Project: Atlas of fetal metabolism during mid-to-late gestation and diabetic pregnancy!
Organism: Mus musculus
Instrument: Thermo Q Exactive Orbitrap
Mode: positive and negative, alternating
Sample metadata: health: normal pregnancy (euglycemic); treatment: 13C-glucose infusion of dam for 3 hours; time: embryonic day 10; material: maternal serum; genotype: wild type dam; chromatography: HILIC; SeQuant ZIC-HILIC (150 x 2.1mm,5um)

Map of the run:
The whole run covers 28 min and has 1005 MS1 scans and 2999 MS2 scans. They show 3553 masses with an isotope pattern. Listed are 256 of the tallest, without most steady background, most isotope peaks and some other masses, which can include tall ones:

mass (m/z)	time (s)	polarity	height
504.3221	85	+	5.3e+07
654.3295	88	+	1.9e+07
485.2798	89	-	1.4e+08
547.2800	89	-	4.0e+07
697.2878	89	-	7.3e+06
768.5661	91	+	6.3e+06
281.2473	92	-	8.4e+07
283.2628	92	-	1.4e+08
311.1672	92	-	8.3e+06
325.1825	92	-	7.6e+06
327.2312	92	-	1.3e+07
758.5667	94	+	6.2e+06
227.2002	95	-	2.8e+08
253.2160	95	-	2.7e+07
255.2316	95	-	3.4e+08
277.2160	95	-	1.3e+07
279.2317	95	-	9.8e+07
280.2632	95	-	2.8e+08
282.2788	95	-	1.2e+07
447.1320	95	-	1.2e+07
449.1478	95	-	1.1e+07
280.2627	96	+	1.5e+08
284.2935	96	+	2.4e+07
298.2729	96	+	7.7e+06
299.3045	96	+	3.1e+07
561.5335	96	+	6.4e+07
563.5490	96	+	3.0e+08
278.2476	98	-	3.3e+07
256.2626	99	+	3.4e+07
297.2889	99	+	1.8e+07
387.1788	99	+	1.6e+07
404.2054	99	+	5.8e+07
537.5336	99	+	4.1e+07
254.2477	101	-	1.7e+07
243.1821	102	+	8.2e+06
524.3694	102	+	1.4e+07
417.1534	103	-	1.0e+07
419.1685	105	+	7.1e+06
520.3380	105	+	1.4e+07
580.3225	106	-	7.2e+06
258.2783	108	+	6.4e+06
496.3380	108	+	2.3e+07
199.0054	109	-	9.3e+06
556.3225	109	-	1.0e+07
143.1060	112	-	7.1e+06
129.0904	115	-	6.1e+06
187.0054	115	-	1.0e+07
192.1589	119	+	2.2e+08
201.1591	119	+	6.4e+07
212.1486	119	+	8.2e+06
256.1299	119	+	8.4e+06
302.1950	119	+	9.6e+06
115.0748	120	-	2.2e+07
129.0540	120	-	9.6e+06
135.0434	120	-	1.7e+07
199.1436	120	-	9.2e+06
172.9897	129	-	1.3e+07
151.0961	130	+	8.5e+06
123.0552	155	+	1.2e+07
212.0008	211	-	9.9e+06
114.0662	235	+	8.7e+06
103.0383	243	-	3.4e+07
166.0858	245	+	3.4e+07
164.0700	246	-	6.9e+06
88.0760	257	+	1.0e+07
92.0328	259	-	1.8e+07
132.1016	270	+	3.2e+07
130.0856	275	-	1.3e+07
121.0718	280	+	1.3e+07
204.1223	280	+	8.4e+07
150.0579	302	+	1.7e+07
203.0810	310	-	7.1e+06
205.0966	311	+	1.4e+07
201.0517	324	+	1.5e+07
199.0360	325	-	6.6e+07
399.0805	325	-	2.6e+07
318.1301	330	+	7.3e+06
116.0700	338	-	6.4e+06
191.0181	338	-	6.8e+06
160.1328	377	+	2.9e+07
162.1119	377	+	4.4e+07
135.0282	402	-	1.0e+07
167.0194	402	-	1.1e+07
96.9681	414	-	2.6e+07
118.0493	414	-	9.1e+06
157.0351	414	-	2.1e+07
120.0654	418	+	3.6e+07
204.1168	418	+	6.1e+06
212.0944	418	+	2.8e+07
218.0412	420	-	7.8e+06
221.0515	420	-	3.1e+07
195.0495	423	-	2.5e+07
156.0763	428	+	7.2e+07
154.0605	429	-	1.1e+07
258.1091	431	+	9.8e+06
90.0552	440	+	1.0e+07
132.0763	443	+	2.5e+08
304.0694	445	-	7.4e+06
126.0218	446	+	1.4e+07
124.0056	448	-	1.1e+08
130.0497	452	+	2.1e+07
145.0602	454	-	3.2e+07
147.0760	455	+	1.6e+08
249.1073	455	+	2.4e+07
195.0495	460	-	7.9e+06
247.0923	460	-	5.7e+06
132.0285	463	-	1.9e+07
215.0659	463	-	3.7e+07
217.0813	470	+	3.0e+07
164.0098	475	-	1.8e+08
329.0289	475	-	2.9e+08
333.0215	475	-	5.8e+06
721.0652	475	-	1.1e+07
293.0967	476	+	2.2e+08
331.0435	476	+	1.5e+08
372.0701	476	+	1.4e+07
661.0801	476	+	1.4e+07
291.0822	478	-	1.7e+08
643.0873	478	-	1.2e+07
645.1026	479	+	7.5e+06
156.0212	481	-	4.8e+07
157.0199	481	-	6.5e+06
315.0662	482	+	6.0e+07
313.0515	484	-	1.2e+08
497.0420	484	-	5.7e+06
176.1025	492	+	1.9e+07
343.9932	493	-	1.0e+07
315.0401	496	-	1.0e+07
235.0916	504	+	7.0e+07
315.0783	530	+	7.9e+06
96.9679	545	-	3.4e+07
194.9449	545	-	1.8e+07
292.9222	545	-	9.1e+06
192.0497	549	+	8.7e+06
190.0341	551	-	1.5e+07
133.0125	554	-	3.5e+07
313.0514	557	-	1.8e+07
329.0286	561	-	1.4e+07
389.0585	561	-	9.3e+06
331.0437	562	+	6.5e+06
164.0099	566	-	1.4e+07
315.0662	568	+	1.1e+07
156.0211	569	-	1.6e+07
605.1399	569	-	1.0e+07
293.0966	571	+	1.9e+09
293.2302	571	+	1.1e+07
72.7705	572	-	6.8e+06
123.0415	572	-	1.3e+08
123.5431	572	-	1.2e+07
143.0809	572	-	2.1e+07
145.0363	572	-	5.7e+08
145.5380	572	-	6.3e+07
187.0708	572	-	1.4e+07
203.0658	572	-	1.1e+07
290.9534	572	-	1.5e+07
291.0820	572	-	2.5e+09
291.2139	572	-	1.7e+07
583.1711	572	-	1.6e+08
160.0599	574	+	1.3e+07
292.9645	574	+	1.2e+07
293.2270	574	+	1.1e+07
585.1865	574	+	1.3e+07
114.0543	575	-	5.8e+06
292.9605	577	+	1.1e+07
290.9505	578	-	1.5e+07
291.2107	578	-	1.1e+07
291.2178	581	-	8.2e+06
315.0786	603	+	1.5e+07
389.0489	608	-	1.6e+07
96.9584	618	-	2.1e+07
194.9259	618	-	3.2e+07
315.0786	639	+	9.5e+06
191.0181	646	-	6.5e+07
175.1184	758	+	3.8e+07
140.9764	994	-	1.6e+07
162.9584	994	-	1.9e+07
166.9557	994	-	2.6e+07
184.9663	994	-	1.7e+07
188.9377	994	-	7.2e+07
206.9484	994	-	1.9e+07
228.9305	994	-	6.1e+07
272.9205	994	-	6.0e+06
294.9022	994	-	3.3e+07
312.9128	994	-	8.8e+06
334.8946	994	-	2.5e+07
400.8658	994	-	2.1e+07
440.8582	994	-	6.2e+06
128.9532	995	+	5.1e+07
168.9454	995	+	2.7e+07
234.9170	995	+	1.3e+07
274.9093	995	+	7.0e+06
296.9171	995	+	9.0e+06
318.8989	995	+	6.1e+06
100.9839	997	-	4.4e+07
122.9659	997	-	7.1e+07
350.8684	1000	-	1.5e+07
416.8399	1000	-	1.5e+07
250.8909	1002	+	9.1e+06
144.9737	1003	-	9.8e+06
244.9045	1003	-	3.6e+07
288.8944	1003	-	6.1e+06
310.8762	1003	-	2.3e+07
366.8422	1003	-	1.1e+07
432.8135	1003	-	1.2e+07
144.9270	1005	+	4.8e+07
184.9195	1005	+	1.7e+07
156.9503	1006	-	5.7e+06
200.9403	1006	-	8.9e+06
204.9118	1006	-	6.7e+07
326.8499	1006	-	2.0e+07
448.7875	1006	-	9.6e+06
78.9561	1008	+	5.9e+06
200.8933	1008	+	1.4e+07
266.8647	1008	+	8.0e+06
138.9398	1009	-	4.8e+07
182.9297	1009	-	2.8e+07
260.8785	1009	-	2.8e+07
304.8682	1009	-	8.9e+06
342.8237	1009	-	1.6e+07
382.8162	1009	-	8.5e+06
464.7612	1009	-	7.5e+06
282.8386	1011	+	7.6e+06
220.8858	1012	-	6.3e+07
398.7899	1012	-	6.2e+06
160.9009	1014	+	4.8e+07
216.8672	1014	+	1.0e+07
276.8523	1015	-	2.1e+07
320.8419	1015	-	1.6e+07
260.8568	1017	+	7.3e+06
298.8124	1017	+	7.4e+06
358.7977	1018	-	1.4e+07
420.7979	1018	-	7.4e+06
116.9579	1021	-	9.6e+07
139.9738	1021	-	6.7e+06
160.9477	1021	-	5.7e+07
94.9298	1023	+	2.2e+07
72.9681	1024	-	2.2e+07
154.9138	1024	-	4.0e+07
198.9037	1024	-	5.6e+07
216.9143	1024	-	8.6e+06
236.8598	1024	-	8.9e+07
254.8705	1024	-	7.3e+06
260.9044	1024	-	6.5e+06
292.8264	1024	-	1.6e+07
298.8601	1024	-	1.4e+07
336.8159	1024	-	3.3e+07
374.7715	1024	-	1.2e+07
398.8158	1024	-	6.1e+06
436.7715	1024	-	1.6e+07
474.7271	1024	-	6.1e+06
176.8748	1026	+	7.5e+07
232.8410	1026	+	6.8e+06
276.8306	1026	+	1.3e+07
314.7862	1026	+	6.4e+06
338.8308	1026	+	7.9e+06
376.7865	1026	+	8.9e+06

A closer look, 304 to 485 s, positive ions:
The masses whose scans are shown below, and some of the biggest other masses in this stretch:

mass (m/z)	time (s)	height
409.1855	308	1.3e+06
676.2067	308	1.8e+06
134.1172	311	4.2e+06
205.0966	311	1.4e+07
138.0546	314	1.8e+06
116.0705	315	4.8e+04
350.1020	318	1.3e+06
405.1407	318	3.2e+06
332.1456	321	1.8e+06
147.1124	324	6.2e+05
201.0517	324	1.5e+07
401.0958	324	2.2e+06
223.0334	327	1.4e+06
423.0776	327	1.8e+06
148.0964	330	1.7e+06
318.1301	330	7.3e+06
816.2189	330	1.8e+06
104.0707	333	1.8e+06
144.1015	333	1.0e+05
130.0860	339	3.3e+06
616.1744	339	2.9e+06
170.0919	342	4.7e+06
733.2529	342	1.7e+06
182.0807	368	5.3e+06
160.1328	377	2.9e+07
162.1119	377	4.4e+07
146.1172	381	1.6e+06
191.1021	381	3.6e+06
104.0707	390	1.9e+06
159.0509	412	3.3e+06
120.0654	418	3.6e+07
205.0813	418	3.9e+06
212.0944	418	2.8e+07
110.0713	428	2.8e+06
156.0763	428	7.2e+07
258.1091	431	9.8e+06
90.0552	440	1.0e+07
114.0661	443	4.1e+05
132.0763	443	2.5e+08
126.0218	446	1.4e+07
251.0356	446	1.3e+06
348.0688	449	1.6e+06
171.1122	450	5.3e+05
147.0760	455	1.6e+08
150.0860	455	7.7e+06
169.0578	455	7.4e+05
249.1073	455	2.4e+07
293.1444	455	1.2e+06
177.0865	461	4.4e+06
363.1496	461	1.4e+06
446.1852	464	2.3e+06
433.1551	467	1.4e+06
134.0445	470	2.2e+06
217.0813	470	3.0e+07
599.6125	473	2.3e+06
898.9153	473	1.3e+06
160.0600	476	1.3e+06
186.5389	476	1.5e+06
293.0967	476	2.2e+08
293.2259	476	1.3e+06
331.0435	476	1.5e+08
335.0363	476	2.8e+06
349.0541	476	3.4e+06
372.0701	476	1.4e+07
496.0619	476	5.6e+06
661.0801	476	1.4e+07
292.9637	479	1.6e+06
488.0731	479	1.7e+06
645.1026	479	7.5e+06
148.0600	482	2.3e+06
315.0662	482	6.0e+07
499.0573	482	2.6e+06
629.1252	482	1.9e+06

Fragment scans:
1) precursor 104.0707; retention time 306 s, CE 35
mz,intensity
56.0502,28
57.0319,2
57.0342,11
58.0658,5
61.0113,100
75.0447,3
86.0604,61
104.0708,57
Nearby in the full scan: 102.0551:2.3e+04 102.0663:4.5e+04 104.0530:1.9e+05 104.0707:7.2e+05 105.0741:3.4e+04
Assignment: Ion formula C4H10NO2+; adduct and structure open.
Peaks:
  56.0502: C3H6N+ (loss of CH4O2)
  57.0342: C3H5O+ (loss of CH5NO)
  58.0658: C3H8N+ (loss of CH2O2)
  86.0604: C4H8NO+ (loss of H2O)
  104.0708: C4H10NO2+ precursor

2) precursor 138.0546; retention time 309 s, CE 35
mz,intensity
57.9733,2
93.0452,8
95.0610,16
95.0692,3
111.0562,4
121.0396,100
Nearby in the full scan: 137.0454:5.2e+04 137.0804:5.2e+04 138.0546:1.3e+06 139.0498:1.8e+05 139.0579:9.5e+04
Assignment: Best ion formula, uncertain: C7H8NO2+. This scan alone may not settle the call. Much of the strong signal is not assigned to this ion.

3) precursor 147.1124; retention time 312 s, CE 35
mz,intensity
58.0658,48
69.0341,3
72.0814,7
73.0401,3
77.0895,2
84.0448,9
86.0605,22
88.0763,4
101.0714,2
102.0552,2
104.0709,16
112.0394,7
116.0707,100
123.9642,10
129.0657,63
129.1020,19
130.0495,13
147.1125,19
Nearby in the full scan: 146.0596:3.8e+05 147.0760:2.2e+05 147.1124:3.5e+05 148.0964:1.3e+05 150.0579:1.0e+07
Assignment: Ion formula C6H15N2O2+; adduct and structure open.
Peaks:
  58.0658: C3H8N+ (loss of C3H7NO2)
  72.0814: C4H10N+ (loss of C2H5NO2)
  84.0448: C4H6NO+
  86.0605: C4H8NO+ (loss of C2H7NO)
  104.0709: C4H10NO2+ (loss of C2H5N)
  116.0707: C5H10NO2+ (loss of CH5N)
  129.1020: C6H13N2O+ (loss of H2O)
  147.1125: C6H15N2O2+ precursor

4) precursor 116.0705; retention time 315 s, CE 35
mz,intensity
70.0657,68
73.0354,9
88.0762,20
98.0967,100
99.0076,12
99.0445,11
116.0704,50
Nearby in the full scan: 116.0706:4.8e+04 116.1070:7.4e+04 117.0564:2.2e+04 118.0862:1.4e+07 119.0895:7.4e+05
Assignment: Likely formula C5H9NO2 ([M+H]+, ion C5H10NO2+). The spectrum may be mixed.

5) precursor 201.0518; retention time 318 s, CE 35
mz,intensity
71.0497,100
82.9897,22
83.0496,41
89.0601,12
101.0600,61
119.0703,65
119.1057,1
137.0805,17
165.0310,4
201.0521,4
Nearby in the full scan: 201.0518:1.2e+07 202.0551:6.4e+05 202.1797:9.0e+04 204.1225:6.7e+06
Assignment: [M+H]+ of C5H13O6P, probably OCC(CO)(CO)COP(O)O.
Ranked candidates for C5H13O6P [M+H]+:
  OCC(CO)(CO)COP(O)O: 0.72
  none of these: 0.28
Peaks:
  71.0497: C4H7O+
  82.9897: H4O3P+
  83.0496: C5H7O+
  89.0601: C4H9O2+
  101.0600: C5H9O2+
  119.0703: C5H11O3+ (piece *CC(CO)(CO)CO)
  165.0310: C5H10O4P+ (loss of 2 H2O)
  201.0521: C5H14O6P+ precursor

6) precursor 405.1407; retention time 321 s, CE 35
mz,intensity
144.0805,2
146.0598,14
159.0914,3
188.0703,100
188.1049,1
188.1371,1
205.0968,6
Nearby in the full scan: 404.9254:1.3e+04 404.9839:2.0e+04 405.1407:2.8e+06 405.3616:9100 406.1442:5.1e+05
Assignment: Formula candidates: C21H22N2NaO5+, score 0.61. Top candidate: [M+Na]+ of C21H22N2O5. Assuming C21H22N2NaO5+: assigned product ions: 205.0968 C11H13N2O2+, 188.0703 C11H10NO2+, 146.0598 C9H8NO+.

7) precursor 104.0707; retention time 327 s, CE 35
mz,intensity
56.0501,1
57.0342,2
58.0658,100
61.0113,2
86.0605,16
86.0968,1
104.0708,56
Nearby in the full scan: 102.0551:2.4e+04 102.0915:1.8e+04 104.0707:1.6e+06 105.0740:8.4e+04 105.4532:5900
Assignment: [M+H]+ of C4H9NO2, probably 3-aminoisobutanoic acid, CC(CN)C(=O)O.
Ranked candidates for C4H9NO2 [M+H]+:
  3-aminoisobutanoic acid, CC(CN)C(=O)O: 0.70
  none of these: 0.30
Peaks:
  58.0658: C3H8N+ (loss of CH2O2)
  86.0605: C4H8NO+ (loss of H2O)
  104.0708: C4H10NO2+ precursor

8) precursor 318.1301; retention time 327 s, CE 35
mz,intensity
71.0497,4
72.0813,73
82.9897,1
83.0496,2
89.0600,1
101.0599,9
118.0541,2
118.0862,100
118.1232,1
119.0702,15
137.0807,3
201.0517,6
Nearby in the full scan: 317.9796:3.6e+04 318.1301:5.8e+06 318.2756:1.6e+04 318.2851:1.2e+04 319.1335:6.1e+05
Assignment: Formula candidates: C10H25NO8P+, score 0.53; C12H20N3O7+, score 0.13. Top candidate: [M+H]+ of C10H24NO8P. Assuming C10H25NO8P+: assigned product ions: 201.0517 C5H14O6P+, 119.0702 C5H11O3+, 118.0862 C5H12NO2+, 101.0599 C5H9O2+, 72.0813 C4H10N+, 71.0497 C4H7O+.

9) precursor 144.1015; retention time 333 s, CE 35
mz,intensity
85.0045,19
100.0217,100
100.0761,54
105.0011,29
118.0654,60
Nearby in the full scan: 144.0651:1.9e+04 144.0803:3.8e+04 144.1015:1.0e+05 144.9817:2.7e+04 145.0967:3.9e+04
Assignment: Best ion formula, uncertain: C7H14NO2+. Much of the strong signal is not assigned to this ion.

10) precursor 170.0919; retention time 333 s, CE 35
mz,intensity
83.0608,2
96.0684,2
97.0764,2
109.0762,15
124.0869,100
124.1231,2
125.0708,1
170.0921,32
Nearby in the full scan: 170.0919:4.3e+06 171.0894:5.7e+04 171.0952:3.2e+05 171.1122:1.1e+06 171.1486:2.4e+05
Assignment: [M+H]+ of C7H11N3O2, probably 1-Methyl-L-histidine, Cn1cnc(CC(N)C(=O)O)c1.
Ranked candidates for C7H11N3O2 [M+H]+:
  1-Methyl-L-histidine, Cn1cnc(CC(N)C(=O)O)c1: 0.79
  3-methylhistidine, Cn1cncc1CC(N)C(=O)O: 0.04
  none of these: 0.17
Peaks:
  109.0762: C6H9N2+ (loss of CH3NO2)
  124.0869: C6H10N3+ (loss of CH2O2)
  170.0921: C7H12N3O2+ precursor

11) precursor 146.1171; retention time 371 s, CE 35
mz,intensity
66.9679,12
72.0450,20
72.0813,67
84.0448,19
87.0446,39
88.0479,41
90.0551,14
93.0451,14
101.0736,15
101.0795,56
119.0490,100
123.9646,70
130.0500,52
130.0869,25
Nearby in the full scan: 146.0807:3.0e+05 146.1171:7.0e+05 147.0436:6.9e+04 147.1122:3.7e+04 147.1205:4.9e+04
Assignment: Ion formula C7H16NO2+; adduct and structure open. Much of the strong signal is not assigned to this ion.

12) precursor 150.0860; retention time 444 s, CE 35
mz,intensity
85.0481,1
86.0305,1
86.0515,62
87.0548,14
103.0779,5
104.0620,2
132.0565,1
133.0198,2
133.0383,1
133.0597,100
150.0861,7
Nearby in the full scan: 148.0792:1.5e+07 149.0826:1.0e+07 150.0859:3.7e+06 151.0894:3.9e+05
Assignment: Best ion formula, uncertain: C4H12N3O3+. This ion alone may not settle the call.
Peaks:
  133.0597: C4H9N2O3+ (loss of NH3)
  150.0861: C4H12N3O3+ precursor

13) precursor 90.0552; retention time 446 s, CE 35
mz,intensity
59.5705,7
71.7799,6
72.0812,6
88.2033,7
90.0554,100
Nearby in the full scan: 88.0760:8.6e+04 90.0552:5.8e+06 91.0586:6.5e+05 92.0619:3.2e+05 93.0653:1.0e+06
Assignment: Ion formula C3H8NO2+; adduct and structure open. May be an in-source fragment.

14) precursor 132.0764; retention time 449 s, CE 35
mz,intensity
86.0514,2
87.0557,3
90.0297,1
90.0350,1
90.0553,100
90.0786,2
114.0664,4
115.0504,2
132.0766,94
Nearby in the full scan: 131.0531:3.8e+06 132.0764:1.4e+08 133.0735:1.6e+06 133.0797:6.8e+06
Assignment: [M+H]+ of C4H9N3O2, probably Creatine, CN(CC(=O)O)C(=N)N. Likely class: Carboxylic acids and derivatives.
Ranked candidates for C4H9N3O2 [M+H]+:
  Creatine, CN(CC(=O)O)C(=N)N: 0.85
  none of these: 0.15
Peaks:
  90.0553: C3H8NO2+ (loss of CH2N2)
  132.0766: C4H10N3O2+ precursor

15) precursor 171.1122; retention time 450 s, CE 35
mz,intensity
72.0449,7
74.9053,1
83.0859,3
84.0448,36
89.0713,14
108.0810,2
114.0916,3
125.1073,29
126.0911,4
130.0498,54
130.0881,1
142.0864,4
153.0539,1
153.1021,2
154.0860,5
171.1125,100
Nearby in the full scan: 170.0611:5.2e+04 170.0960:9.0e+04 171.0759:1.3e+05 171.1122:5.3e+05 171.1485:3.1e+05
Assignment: Likely formula C8H14N2O2 ([M+H]+, ion C8H15N2O2+). Likely class: Carboxylic acids and derivatives.
Ranked candidates for C8H14N2O2 [M+H]+:
  2-(2-cyanoethylamino)-3-methylbutanoic acid, CC(C)C(NCCC#N)C(=O)O: 0.07
  CC1=NCCCCC(C(=O)O)N1: 0.06
  none of these: 0.87
Peaks:
  72.0449: C3H6NO+ (loss of C5H9NO)
  83.0859: C6H11+ (loss of C2H4N2O2)
  84.0448: C4H6NO+ (loss of C4H9NO)
  89.0713: C3H9N2O+ (loss of C5H6O)
  114.0916: C6H12NO+ (loss of C2H3NO)
  125.1073: C7H13N2+ (loss of CH2O2)
  126.0911: C7H12NO+ (loss of CH3NO)
  142.0864: C7H12NO2+ (loss of CH3N)
  153.1021: C8H13N2O+ (loss of H2O)
  154.0860: C8H12NO2+ (loss of NH3)
  171.1125: C8H15N2O2+ precursor

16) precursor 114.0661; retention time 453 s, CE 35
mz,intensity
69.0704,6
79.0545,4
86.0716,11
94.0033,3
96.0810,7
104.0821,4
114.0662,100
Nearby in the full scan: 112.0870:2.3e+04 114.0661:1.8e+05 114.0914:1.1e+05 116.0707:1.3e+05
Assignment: Likely Creatinine, CN1CC(=O)NC1=N or a close isomer (C4H7N3O, [M+H]+).

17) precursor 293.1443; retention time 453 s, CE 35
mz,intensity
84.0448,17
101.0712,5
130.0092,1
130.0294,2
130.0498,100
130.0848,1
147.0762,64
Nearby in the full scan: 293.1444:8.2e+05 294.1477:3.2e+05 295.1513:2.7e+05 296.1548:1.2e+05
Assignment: Possibly a dimer of the ion at 147.0762. Low-mass fragments fit 130.0498 C5H8NO3+, 101.0712 C4H9N2O+, 84.0448 C4H6NO+. Possible markers: 84.0448 (glutamate or glutamine fragment).

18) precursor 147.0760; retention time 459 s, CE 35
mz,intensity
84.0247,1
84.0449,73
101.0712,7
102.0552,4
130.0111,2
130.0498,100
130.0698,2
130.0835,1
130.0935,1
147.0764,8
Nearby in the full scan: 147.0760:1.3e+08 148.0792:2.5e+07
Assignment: Glutamine, C5H10N2O3, [M+H]+, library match (level 2). SMILES C(CC(N)=O)C(N)C(=O)O. Belongs to Organic acids and derivatives / Carboxylic acids and derivatives.
Peaks:
  84.0449: C4H6NO+ (loss of CH5NO2)
  101.0712: C4H9N2O+ (loss of CH2O2)
  102.0552: C4H8NO2+ (loss of CH3NO)
  130.0498: C5H8NO3+ (loss of NH3)
  147.0764: C5H11N2O3+ precursor

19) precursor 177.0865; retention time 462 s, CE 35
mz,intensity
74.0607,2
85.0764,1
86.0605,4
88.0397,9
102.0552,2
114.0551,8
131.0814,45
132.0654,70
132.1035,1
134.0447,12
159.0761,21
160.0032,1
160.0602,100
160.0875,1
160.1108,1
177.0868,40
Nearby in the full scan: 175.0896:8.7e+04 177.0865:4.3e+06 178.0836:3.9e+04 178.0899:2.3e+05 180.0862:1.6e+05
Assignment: [M+H]+ of C6H12N2O4, probably 2-[2-aminoethyl(carboxymethyl)amino]acetic acid, NCCN(CC(=O)O)CC(=O)O. Likely class: Carboxylic acids and derivatives.
Ranked candidates for C6H12N2O4 [M+H]+:
  2-[2-aminoethyl(carboxymethyl)amino]acetic acid, NCCN(CC(=O)O)CC(=O)O: 0.70
  Ethylenediaminediacetic acid, O=C(O)CNCCNCC(=O)O: 0.04
  none of these: 0.26
Peaks:
  88.0397: C3H6NO2+ (loss of C3H7NO2)
  114.0551: C5H8NO2+ (loss of CH5NO2)
  131.0814: C5H11N2O2+ (loss of CH2O2)
  132.0654: C5H10NO3+ (loss of CH3NO)
  134.0447: C4H8NO4+ (loss of C2H5N)
  159.0761: C6H11N2O3+ (loss of H2O)
  160.0602: C6H10NO4+ (loss of NH3)
  177.0868: C6H13N2O4+ precursor

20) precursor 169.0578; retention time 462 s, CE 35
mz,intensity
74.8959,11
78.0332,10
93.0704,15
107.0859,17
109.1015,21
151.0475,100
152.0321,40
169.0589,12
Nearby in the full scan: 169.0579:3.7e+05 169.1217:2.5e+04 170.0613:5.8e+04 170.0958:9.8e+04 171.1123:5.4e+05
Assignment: Appears at about the same time as scan 18, and together they fit one molecule, C5H10N2O3, as [M+H]+ there and [M+Na]+ here. [M+Na]+ of C5H10N2O3; best candidate, uncertain: Glutamine, NC(=O)CCC(N)C(=O)O.
Ranked candidates for C5H10N2O3 [M+Na]+:
  Glutamine, NC(=O)CCC(N)C(=O)O: 0.55
  none of these: 0.45
Peaks:
  78.0332: C5H4N+
  151.0475: C5H8N2NaO2+ (loss of H2O)
  152.0321: C5H7NNaO3+ (loss of NH3)
  169.0589: C5H10N2NaO3+ precursor

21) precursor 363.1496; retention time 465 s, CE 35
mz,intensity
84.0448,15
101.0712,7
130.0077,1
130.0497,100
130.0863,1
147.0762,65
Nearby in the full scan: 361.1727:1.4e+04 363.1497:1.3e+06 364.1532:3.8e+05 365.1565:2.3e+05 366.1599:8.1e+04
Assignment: Tentatively Glu-Ser-Gln, NC(=O)CCC(NC(=O)C(CO)NC(=O)C(N)CCC(=O)O)C(=O)O or a related isomer (C13H22N4O8, [M+H]+). Likely class: Carboxylic acids and derivatives.
Ranked candidates for C13H22N4O8 [M+H]+:
  Glu-Ser-Gln, NC(=O)CCC(NC(=O)C(CO)NC(=O)C(N)CCC(=O)O)C(=O)O: 0.38
  Ser-Glu-Gln, NC(=O)CCC(NC(=O)C(CCC(=O)O)NC(=O)C(N)CO)C(=O)O: 0.09
  Asp-Thr-Gln, CC(O)C(NC(=O)C(N)CC(=O)O)C(=O)NC(CCC(N)=O)C(=O)O: 0.06
  none of these: 0.47
Peaks:
  84.0448: C4H6NO+
  101.0712: C4H9N2O+
  130.0497: C5H8NO3+
  147.0762: C5H11N2O3+

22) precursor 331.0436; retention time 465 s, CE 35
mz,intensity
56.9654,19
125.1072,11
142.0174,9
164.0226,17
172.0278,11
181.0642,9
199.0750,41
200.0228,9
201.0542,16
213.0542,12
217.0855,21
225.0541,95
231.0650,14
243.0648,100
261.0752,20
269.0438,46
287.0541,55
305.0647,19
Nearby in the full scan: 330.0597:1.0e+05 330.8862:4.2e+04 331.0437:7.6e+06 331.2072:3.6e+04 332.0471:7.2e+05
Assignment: Neutral losses: CO2 to 287.0541. Low-mass fragments fit 125.1072 C7H13N2+.

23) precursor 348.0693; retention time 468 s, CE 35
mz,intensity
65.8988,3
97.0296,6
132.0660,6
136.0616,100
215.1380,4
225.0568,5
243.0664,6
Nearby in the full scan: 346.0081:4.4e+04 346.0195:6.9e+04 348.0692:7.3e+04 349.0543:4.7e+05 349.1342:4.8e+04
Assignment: [M+H]+ of C10H14N5O7P; best candidate, uncertain: adenosine 5'-monophosphate, Nc1ncnc2c1ncn2C1OC(COP(=O)(O)O)C(O)C1O.
Ranked candidates for C10H14N5O7P [M+H]+:
  adenosine 5'-monophosphate, Nc1ncnc2c1ncn2C1OC(COP(=O)(O)O)C(O)C1O: 0.55
  2'-Adenylic acid, Nc1ncnc2c1ncn2C1OC(CO)C(O)C1OP(=O)(O)O: 0.05
  none of these: 0.40
Peaks:
  132.0660: C5H10NO3+

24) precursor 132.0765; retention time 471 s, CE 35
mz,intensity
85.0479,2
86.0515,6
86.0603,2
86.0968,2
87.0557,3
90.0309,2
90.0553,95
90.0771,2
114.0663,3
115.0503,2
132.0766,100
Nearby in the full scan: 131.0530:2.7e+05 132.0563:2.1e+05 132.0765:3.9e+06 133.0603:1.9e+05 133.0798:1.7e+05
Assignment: [M+H]+ of C4H9N3O2; best candidate, uncertain: Creatine, CN(CC(=O)O)C(=N)N. Likely class: Carboxylic acids and derivatives.
Ranked candidates for C4H9N3O2 [M+H]+:
  Creatine, CN(CC(=O)O)C(=N)N: 0.67
  none of these: 0.33
Peaks:
  90.0553: C3H8NO2+ (loss of CH2N2)
  132.0766: C4H10N3O2+ precursor

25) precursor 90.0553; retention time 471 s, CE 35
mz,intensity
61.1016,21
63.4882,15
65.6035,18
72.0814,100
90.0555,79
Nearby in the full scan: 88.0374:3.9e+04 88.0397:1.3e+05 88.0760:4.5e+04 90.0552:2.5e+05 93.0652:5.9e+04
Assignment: This mass peaks at the same time as that of scan 14, which has this ion among its fragments, so it may be a piece broken off in the ion source. Without that clue: Ion formula C3H8NO2+; adduct and structure open. This scan alone may not settle the call. Much of the strong signal is not assigned to this ion.

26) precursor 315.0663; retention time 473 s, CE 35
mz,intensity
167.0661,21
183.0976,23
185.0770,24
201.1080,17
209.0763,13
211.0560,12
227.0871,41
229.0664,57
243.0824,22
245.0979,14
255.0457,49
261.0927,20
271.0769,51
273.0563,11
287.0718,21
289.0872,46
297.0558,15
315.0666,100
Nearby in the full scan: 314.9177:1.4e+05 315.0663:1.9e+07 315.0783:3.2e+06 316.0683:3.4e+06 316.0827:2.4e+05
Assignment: Neutral losses: CO to 287.0718, CO2 to 271.0769, C2H4O2 to 255.0457, C3H2O3 to 229.0664.

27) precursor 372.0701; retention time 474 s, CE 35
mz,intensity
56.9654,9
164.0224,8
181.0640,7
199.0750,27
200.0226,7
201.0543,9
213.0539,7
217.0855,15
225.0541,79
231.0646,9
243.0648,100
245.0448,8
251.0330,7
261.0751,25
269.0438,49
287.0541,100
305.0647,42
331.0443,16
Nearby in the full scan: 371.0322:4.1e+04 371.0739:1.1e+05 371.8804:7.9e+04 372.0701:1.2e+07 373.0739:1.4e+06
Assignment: Reads as calcium adduct ion (CaC12H18N3O8+).

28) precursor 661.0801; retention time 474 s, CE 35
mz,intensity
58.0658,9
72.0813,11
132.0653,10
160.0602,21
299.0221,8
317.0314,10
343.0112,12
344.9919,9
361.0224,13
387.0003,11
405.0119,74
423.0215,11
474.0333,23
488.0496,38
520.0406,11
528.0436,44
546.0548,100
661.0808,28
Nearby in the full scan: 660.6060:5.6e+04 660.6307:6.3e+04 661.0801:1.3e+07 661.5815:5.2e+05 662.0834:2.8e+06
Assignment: Low-mass fragments fit 132.0653 C5H10NO3+, 72.0813 C4H10N+, 58.0658 C3H8N+.

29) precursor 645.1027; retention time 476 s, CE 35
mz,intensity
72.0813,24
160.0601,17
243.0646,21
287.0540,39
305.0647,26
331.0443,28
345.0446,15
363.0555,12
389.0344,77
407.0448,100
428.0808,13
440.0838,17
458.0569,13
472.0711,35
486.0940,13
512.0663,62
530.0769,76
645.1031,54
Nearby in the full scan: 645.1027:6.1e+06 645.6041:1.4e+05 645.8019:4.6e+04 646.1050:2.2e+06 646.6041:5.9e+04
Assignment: Low-mass fragments fit 72.0813 C4H10N+.

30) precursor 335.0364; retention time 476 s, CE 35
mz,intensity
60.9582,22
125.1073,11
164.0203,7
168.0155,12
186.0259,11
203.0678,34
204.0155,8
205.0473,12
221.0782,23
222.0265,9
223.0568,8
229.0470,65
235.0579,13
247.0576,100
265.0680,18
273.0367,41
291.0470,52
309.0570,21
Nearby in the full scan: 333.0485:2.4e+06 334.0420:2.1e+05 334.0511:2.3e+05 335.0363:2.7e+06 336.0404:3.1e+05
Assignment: Neutral losses: CO2 to 291.0470. Low-mass fragments fit 125.1073 C7H13N2+.

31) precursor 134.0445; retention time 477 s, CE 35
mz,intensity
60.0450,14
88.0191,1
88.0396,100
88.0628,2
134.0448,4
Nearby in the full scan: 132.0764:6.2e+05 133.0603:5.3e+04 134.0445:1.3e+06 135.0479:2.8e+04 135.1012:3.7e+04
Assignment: Likely formula C4H7NO4 ([M+H]+, ion C4H8NO4+). Likely class: Carboxylic acids and derivatives.
Ranked candidates for C4H7NO4 [M+H]+:
  Iminodiacetic acid, O=C(O)CNCC(=O)O: 0.39
  (formyloxymethylamino)methyl formate, O=COCNCOC=O: 0.09
  none of these: 0.52
Peaks:
  60.0450: C2H6NO+ (loss of C2H2O3)
  88.0396: C3H6NO2+ (loss of CH2O2)
  134.0448: C4H8NO4+ precursor

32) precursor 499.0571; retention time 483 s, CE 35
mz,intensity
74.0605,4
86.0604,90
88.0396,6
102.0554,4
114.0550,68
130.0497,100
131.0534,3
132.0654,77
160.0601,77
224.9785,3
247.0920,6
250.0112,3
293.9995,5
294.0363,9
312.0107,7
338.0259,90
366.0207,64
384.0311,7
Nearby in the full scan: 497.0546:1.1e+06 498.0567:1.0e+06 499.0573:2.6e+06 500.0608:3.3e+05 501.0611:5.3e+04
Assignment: Low-mass fragments fit 132.0654 C5H10NO3+, 130.0497 C5H8NO3+, 114.0550 C5H8NO2+, 88.0396 C3H6NO2+, 86.0604 C4H8NO+.

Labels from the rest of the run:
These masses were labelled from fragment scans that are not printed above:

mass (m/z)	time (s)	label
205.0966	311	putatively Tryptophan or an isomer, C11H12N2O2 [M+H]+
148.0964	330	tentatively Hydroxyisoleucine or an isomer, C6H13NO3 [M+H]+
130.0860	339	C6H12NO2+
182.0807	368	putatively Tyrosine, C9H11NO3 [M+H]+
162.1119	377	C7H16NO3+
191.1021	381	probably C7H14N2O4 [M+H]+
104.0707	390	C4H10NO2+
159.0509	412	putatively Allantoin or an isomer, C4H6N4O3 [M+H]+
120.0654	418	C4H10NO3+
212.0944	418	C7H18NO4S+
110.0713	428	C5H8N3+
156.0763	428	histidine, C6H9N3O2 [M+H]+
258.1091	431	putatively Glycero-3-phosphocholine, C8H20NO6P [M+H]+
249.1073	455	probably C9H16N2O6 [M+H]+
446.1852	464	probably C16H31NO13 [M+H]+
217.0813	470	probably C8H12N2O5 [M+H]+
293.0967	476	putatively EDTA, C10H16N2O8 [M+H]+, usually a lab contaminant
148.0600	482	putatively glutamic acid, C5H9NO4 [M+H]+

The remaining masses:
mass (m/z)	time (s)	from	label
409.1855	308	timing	probably [2M+H]+ of the molecule that gives 205.0966 (putatively Tryptophan or an isomer)
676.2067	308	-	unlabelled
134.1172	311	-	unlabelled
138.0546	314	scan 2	tentatively C7H8NO2+ (the spectrum may be mixed)
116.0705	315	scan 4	probably C5H9NO2 [M+H]+ (the spectrum may be mixed)
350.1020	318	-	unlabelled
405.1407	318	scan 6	unlabelled
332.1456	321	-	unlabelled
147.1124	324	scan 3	C6H15N2O2+
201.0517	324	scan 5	likely OCC(CO)(CO)COP(O)O, C5H13O6P [M+H]+, usually a lab contaminant
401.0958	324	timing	probably [2M+H]+ of the molecule that gives 201.0517 (likely OCC(CO)(CO)COP(O)O), usually a lab contaminant
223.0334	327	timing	probably [M+Na]+ of the molecule that gives 201.0517 (likely OCC(CO)(CO)COP(O)O), usually a lab contaminant
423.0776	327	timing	probably [2M+Na]+ of the molecule that gives 201.0517 (likely OCC(CO)(CO)COP(O)O), usually a lab contaminant
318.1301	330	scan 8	unlabelled
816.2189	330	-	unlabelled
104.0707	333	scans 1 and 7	likely 3-aminoisobutanoic acid, C4H9NO2 [M+H]+
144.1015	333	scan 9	tentatively C7H14NO2+ (the spectrum may be mixed)
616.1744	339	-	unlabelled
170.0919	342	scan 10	likely 1-Methyl-L-histidine, C7H11N3O2 [M+H]+
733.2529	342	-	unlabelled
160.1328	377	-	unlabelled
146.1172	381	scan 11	probably C7H16NO2+ (the spectrum may be mixed)
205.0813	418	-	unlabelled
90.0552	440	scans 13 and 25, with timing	C3H8NO2+, probably an in-source fragment of the molecule that gives 132.0763 (likely Creatine)
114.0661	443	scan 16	likely Creatinine or an isomer, C4H7N3O [M+H]+
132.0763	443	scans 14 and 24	likely Creatine, C4H9N3O2 [M+H]+
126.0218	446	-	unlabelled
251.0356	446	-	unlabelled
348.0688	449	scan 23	tentatively adenosine 5'-monophosphate, C10H14N5O7P [M+H]+
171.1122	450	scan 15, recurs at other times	probably C8H14N2O2 [M+H]+ (perhaps background, or a peak's tail)
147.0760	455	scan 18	putatively Glutamine, C5H10N2O3 [M+H]+
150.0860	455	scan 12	tentatively C4H12N3O3+
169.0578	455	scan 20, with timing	probably [M+Na]+ of the molecule that gives 147.0760 (putatively Glutamine)
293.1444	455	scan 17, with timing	probably [2M+H]+ of the molecule that gives 147.0760 (putatively Glutamine)
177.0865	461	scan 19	likely 2-[2-aminoethyl(carboxymethyl)amino]acetic acid, C6H12N2O4 [M+H]+, usually a lab contaminant
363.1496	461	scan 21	tentatively Glu-Ser-Gln or an isomer, C13H22N4O8 [M+H]+
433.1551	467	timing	probably [2M+H]+ of the molecule that gives 217.0813 (C8H12N2O5)
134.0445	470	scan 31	probably C4H7NO4 [M+H]+
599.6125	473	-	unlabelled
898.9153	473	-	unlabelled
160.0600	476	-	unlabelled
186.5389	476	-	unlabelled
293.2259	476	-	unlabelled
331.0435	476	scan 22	unlabelled
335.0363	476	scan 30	unlabelled
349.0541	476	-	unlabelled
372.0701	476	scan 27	probably a calcium adduct ion
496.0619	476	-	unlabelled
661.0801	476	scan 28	unlabelled
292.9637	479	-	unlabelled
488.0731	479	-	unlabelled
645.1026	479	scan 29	unlabelled
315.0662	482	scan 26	unlabelled
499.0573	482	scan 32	unlabelled
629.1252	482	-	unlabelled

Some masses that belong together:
- At 311 s, 2 masses probably come from one molecule, putatively Tryptophan or an isomer (C11H12N2O2): 205.0966 [M+H]+ and 409.1855 [2M+H]+.
- At 324 s, 4 masses probably come from one molecule, likely OCC(CO)(CO)COP(O)O (C5H13O6P), usually a lab contaminant: 201.0517 [M+H]+, 223.0334 [M+Na]+, 401.0958 [2M+H]+ and 423.0776 [2M+Na]+.
- At 443 s, 2 masses probably come from one molecule, likely Creatine (C4H9N3O2): 132.0763 [M+H]+ and 90.0552 fragment.
- At 455 s, 3 masses probably come from one molecule, putatively Glutamine (C5H10N2O3): 147.0760 [M+H]+, 169.0578 [M+Na]+ and 293.1444 [2M+H]+.
- At 470 s, 2 masses probably come from one molecule, C8H12N2O5: 217.0813 [M+H]+ and 433.1551 [2M+H]+.